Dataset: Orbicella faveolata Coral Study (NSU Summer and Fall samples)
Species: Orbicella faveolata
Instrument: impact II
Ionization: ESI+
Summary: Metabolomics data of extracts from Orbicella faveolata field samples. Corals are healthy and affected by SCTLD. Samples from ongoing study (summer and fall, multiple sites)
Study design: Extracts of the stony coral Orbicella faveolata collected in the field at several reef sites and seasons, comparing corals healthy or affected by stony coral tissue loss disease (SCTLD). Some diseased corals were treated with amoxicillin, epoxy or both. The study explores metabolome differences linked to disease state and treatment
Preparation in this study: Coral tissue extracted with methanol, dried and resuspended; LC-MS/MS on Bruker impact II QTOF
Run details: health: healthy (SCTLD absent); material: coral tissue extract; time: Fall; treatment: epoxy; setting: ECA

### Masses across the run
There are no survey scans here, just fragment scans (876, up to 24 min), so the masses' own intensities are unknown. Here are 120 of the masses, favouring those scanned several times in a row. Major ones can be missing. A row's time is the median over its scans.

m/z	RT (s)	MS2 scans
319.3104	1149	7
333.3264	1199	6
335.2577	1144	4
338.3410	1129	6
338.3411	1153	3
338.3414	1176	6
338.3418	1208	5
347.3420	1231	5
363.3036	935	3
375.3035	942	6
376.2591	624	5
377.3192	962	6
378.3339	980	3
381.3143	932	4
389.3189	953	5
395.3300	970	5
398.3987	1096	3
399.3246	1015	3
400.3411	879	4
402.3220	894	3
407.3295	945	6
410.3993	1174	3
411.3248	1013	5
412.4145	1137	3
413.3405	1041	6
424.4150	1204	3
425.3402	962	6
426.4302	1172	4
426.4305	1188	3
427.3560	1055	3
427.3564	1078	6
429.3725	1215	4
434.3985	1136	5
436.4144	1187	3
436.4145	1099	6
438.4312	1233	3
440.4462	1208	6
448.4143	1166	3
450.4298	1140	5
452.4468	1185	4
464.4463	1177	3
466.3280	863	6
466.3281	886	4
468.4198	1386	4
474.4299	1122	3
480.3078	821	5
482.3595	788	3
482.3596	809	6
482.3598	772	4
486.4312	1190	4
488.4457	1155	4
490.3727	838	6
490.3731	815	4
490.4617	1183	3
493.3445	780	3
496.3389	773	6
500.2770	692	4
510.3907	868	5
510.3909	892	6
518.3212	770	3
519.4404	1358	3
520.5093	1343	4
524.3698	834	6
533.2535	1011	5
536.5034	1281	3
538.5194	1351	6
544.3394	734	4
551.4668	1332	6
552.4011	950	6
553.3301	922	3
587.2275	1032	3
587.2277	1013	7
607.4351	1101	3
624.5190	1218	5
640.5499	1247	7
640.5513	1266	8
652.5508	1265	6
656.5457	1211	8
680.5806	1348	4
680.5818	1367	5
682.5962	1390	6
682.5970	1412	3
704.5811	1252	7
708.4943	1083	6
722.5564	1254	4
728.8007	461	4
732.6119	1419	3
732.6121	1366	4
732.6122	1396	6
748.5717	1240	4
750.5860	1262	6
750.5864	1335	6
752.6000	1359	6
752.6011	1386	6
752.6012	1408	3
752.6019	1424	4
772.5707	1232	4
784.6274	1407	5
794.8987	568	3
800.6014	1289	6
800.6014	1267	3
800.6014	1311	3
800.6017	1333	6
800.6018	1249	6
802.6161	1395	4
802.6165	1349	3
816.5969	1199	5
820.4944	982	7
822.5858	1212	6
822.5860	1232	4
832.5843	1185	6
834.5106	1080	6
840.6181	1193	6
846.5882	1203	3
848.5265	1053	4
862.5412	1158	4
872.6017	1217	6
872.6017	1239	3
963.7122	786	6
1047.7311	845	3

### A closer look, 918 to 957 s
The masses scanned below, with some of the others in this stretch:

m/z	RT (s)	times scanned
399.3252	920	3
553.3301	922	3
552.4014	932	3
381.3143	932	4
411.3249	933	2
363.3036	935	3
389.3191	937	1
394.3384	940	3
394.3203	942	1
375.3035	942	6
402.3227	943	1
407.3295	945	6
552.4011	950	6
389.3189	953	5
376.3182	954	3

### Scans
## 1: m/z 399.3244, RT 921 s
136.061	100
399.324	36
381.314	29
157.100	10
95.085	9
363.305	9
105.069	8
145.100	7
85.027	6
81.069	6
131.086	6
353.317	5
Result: Tentative composition C27H43O2+. The call may need more than this one scan. Much of the strong signal is not assigned to this ion.

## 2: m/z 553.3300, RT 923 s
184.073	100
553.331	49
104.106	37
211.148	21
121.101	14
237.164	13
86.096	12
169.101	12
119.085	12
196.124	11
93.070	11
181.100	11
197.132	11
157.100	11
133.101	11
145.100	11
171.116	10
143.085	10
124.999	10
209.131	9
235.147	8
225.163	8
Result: By mass alone: 171.116 C13H15+, 169.101 C13H13+, 157.100 C12H13+, 145.100 C11H13+, 143.085 C11H11+, 133.101 C10H13+, 121.101 C9H13+, 119.085 C9H11+, 104.106 C5H14NO+, 93.070 C7H9+.

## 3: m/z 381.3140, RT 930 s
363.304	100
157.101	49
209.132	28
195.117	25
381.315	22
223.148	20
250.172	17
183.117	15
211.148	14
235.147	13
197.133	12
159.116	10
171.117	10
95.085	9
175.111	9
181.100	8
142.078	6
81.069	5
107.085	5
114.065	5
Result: Ion formula C27H41O+; adduct and structure open.
Fragment ions:
81.069 C6H9+
95.085 C7H11+
107.085 C8H11+
157.101 C12H13+
159.116 C12H15+
175.111 C12H15O+
181.100 C14H13+
183.117 C14H15+
195.117 C15H15+
197.133 C15H17+
209.132 C16H17+
211.148 C16H19+
223.148 C17H19+
250.172 C19H22+•
363.304 C27H39+ (H2O lost)
381.315 C27H41O+ precursor

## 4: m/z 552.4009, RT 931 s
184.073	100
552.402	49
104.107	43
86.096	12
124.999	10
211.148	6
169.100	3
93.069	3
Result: Lipid: LPC 20:0 (C28H58NO7P, [M+H]+).
Fragment ions:
86.096 C5H12N+
104.107 C5H14NO+
124.999 C2H6O4P+
184.073 C5H15NO4P+
211.148 C16H19+
552.402 C28H59NO7P+ precursor

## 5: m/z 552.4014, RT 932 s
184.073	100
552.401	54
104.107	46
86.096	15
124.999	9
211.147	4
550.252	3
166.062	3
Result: LPC 20:0, C28H58NO7P, [M+H]+; lysophosphatidylcholine by its class-specific fragments. Branching and the place of the chain on the backbone are not determined.
Fragment ions:
86.096 C5H12N+
104.107 C5H14NO+
124.999 C2H6O4P+
184.073 C5H15NO4P+
552.401 C28H59NO7P+ precursor

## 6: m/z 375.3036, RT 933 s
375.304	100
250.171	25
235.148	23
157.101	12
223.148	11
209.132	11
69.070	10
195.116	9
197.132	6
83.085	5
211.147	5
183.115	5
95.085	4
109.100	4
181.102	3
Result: Tentative composition C28H39+.
Fragment ions:
69.070 C5H9+
83.085 C6H11+
95.085 C7H11+
109.100 C8H13+
157.101 C12H13+
183.115 C14H15+
195.116 C15H15+
197.132 C15H17+
209.132 C16H17+
211.147 C16H19+
223.148 C17H19+
235.148 C18H19+
250.171 C19H22+•
375.304 C28H39+ precursor

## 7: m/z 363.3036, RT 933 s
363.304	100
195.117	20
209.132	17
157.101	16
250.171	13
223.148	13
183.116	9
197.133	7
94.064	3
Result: Ion formula C27H39+; adduct and structure open.
Fragment ions:
157.101 C12H13+
183.116 C14H15+
195.117 C15H15+
209.132 C16H17+
223.148 C17H19+
250.171 C19H22+•
363.304 C27H39+ precursor

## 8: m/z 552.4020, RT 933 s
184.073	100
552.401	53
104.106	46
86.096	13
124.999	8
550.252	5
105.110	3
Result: Fragments are those of a lysophosphatidylcholine. Mass fits LPC 20:0, C28H58NO7P, as [M+H]+. The spectrum gives chain length, not branching or attachment site.
Fragment ions:
86.096 C5H12N+
104.106 C5H14NO+
124.999 C2H6O4P+
184.073 C5H15NO4P+
552.401 C28H59NO7P+ precursor

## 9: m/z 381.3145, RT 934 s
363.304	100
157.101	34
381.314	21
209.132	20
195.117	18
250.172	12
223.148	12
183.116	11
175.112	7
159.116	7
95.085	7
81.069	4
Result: Ion formula C27H41O+; adduct and structure open.
Fragment ions:
81.069 C6H9+
95.085 C7H11+
157.101 C12H13+
159.116 C12H15+
175.112 C12H15O+
183.116 C14H15+
195.117 C15H15+
209.132 C16H17+
223.148 C17H19+
363.304 C27H39+ (H2O lost)
381.314 C27H41O+ precursor

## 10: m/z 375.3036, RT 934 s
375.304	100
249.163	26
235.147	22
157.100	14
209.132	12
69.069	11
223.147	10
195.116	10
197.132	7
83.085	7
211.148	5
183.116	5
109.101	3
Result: Ion formula C28H39+; adduct and structure open.
Fragment ions:
69.069 C5H9+
83.085 C6H11+
109.101 C8H13+
157.100 C12H13+
183.116 C14H15+
195.116 C15H15+
197.132 C15H17+
209.132 C16H17+
211.148 C16H19+
223.147 C17H19+
235.147 C18H19+
249.163 C19H21+
375.304 C28H39+ precursor

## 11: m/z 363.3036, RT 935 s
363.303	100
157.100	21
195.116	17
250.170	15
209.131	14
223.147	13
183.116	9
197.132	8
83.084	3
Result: Ion formula C27H39+; adduct and structure open.
Fragment ions:
157.100 C12H13+
183.116 C14H15+
195.116 C15H15+
197.132 C15H17+
209.131 C16H17+
223.147 C17H19+
250.170 C19H22+•
363.303 C27H39+ precursor

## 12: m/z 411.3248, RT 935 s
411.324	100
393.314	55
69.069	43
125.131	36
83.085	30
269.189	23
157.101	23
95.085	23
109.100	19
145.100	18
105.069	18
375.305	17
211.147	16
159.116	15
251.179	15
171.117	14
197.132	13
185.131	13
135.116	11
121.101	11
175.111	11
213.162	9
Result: Ion formula C28H43O2+; adduct and structure open.
Fragment ions:
69.069 C5H9+
83.085 C6H11+
95.085 C7H11+
105.069 C8H9+
109.100 C8H13+
121.101 C9H13+
125.131 C9H17+
135.116 C10H15+
145.100 C11H13+
157.101 C12H13+
159.116 C12H15+
171.117 C13H15+
175.111 C12H15O+
185.131 C14H17+
197.132 C15H17+
211.147 C16H19+
251.179 C19H23+
269.189 C19H25O+
375.305 C28H39+ (2 H2O lost)
393.314 C28H41O+ (H2O lost)
411.324 C28H43O2+ precursor

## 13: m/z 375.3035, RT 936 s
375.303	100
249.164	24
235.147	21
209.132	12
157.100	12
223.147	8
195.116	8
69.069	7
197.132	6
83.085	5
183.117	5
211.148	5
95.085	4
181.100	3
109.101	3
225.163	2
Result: Ion formula C28H39+; adduct and structure open.
Fragment ions:
69.069 C5H9+
83.085 C6H11+
95.085 C7H11+
109.101 C8H13+
157.100 C12H13+
181.100 C14H13+
183.117 C14H15+
195.116 C15H15+
197.132 C15H17+
209.132 C16H17+
211.148 C16H19+
223.147 C17H19+
225.163 C17H21+
235.147 C18H19+
249.164 C19H21+
375.303 C28H39+ precursor

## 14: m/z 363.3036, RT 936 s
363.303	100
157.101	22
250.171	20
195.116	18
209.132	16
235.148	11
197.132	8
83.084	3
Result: Ion formula C27H39+; adduct and structure open.
Fragment ions:
157.101 C12H13+
195.116 C15H15+
197.132 C15H17+
209.132 C16H17+
235.148 C18H19+
250.171 C19H22+•
363.303 C27H39+ precursor

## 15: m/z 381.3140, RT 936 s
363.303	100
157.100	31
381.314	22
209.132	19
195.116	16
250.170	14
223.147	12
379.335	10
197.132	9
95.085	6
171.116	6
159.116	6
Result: Ion formula C27H41O+; adduct and structure open.
Fragment ions:
95.085 C7H11+
157.100 C12H13+
159.116 C12H15+
171.116 C13H15+
195.116 C15H15+
197.132 C15H17+
209.132 C16H17+
223.147 C17H19+
250.170 C19H22+•
363.303 C27H39+ (H2O lost)
381.314 C27H41O+ precursor

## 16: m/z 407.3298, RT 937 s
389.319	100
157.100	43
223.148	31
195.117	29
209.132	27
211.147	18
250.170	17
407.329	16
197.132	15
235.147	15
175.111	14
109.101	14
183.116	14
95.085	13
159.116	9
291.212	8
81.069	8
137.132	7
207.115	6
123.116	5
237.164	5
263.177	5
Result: Tentative composition C29H43O+.
Fragment ions:
81.069 C6H9+
95.085 C7H11+
109.101 C8H13+
123.116 C9H15+
137.132 C10H17+
157.100 C12H13+
159.116 C12H15+
175.111 C12H15O+
183.116 C14H15+
195.117 C15H15+
197.132 C15H17+
207.115 C16H15+
209.132 C16H17+
211.147 C16H19+
223.148 C17H19+
235.147 C18H19+
237.164 C18H21+
389.319 C29H41+ (H2O lost)
407.329 C29H43O+ precursor

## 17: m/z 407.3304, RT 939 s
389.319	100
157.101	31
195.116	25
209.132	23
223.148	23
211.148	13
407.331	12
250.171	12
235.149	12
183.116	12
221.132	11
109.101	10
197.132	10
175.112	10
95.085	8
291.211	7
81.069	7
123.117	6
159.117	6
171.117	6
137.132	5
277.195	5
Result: Tentative composition C29H43O+.
Fragment ions:
81.069 C6H9+
95.085 C7H11+
109.101 C8H13+
123.117 C9H15+
137.132 C10H17+
157.101 C12H13+
159.117 C12H15+
171.117 C13H15+
175.112 C12H15O+
183.116 C14H15+
195.116 C15H15+
197.132 C15H17+
209.132 C16H17+
211.148 C16H19+
221.132 C17H17+
223.148 C17H19+
250.171 C19H22+•
277.195 C21H25+
389.319 C29H41+ (H2O lost)
407.331 C29H43O+ precursor

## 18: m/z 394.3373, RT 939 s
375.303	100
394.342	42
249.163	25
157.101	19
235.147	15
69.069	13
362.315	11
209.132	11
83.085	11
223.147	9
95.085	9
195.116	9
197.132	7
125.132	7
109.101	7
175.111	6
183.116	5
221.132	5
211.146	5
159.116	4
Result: By mass alone: 157.101 C12H13+, 125.132 C9H17+, 109.101 C8H13+, 95.085 C7H11+, 83.085 C6H11+, 69.069 C5H9+.

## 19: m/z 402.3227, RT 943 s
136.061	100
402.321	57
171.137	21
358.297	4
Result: Ion C23H40N5O+, likely [M+H]+ of C23H39N5O; structure open. This scan alone may not settle the call.
Possible structures for C23H39N5O [M+H]+ (probability):
CCCCCCCCCCCCCCCCCC(=O)Nc1ncnc2nc[nH]c12 (in silico), p=15%
other, p=85%
Fragment ions:
136.061 C5H6N5+
402.321 C23H40N5O+ precursor

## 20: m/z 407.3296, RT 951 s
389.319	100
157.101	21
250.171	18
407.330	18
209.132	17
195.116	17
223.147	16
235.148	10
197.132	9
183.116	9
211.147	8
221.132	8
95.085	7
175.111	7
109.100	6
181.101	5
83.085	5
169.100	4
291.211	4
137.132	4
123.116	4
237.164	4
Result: Tentative composition C29H43O+.
Fragment ions:
83.085 C6H11+
95.085 C7H11+
109.100 C8H13+
137.132 C10H17+
157.101 C12H13+
169.100 C13H13+
175.111 C12H15O+
181.101 C14H13+
183.116 C14H15+
195.116 C15H15+
197.132 C15H17+
209.132 C16H17+
211.147 C16H19+
221.132 C17H17+
223.147 C17H19+
235.148 C18H19+
250.171 C19H22+•
291.211 C22H27+
389.319 C29H41+ (H2O lost)
407.330 C29H43O+ precursor

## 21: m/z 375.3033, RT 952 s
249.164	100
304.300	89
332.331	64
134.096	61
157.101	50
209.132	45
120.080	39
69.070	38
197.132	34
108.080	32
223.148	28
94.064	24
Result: By mass alone: 157.101 C12H13+, 134.096 C9H12N+, 120.080 C8H10N+, 108.080 C7H10N+, 69.070 C5H9+.

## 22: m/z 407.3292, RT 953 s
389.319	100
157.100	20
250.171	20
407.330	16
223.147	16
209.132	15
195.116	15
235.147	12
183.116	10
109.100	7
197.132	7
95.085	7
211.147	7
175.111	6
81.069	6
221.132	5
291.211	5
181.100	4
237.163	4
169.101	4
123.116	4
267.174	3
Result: Tentative composition C29H43O+.
Fragment ions:
81.069 C6H9+
95.085 C7H11+
109.100 C8H13+
157.100 C12H13+
175.111 C12H15O+
181.100 C14H13+
183.116 C14H15+
195.116 C15H15+
197.132 C15H17+
209.132 C16H17+
211.147 C16H19+
221.132 C17H17+
223.147 C17H19+
235.147 C18H19+
237.163 C18H21+
250.171 C19H22+•
389.319 C29H41+ (H2O lost)
407.330 C29H43O+ precursor

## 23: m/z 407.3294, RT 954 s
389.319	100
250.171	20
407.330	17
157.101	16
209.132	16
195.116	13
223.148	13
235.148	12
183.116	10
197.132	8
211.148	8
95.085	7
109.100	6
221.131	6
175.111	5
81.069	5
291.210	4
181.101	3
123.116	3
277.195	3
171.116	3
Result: Tentative composition C29H43O+.
Fragment ions:
81.069 C6H9+
95.085 C7H11+
109.100 C8H13+
157.101 C12H13+
175.111 C12H15O+
183.116 C14H15+
195.116 C15H15+
197.132 C15H17+
209.132 C16H17+
211.148 C16H19+
221.131 C17H17+
223.148 C17H19+
235.148 C18H19+
250.171 C19H22+•
389.319 C29H41+ (H2O lost)
407.330 C29H43O+ precursor

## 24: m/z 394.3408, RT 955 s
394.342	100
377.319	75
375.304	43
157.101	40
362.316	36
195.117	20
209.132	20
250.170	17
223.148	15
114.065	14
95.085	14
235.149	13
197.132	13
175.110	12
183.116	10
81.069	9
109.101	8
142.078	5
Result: Mass differences fit CH4O to 362.316. By mass alone: 157.101 C12H13+, 114.065 C4H8N3O+, 109.101 C8H13+, 95.085 C7H11+, 81.069 C6H9+.

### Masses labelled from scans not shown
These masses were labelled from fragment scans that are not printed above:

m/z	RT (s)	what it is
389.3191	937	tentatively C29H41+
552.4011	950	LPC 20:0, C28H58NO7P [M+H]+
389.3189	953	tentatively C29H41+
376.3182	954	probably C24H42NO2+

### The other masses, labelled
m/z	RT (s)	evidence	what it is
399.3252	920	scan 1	tentatively C27H43O2+ (the spectrum may be mixed)
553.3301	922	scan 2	not assigned
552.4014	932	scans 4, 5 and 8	LPC 20:0, C28H58NO7P [M+H]+
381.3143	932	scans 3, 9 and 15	C27H41O+
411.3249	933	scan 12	C28H43O2+
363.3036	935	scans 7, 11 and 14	C27H39+
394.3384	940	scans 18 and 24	not assigned
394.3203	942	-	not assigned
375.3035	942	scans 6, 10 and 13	tentatively C28H39+
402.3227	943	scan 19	probably C23H39N5O [M+H]+
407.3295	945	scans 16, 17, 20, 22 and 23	tentatively C29H43O+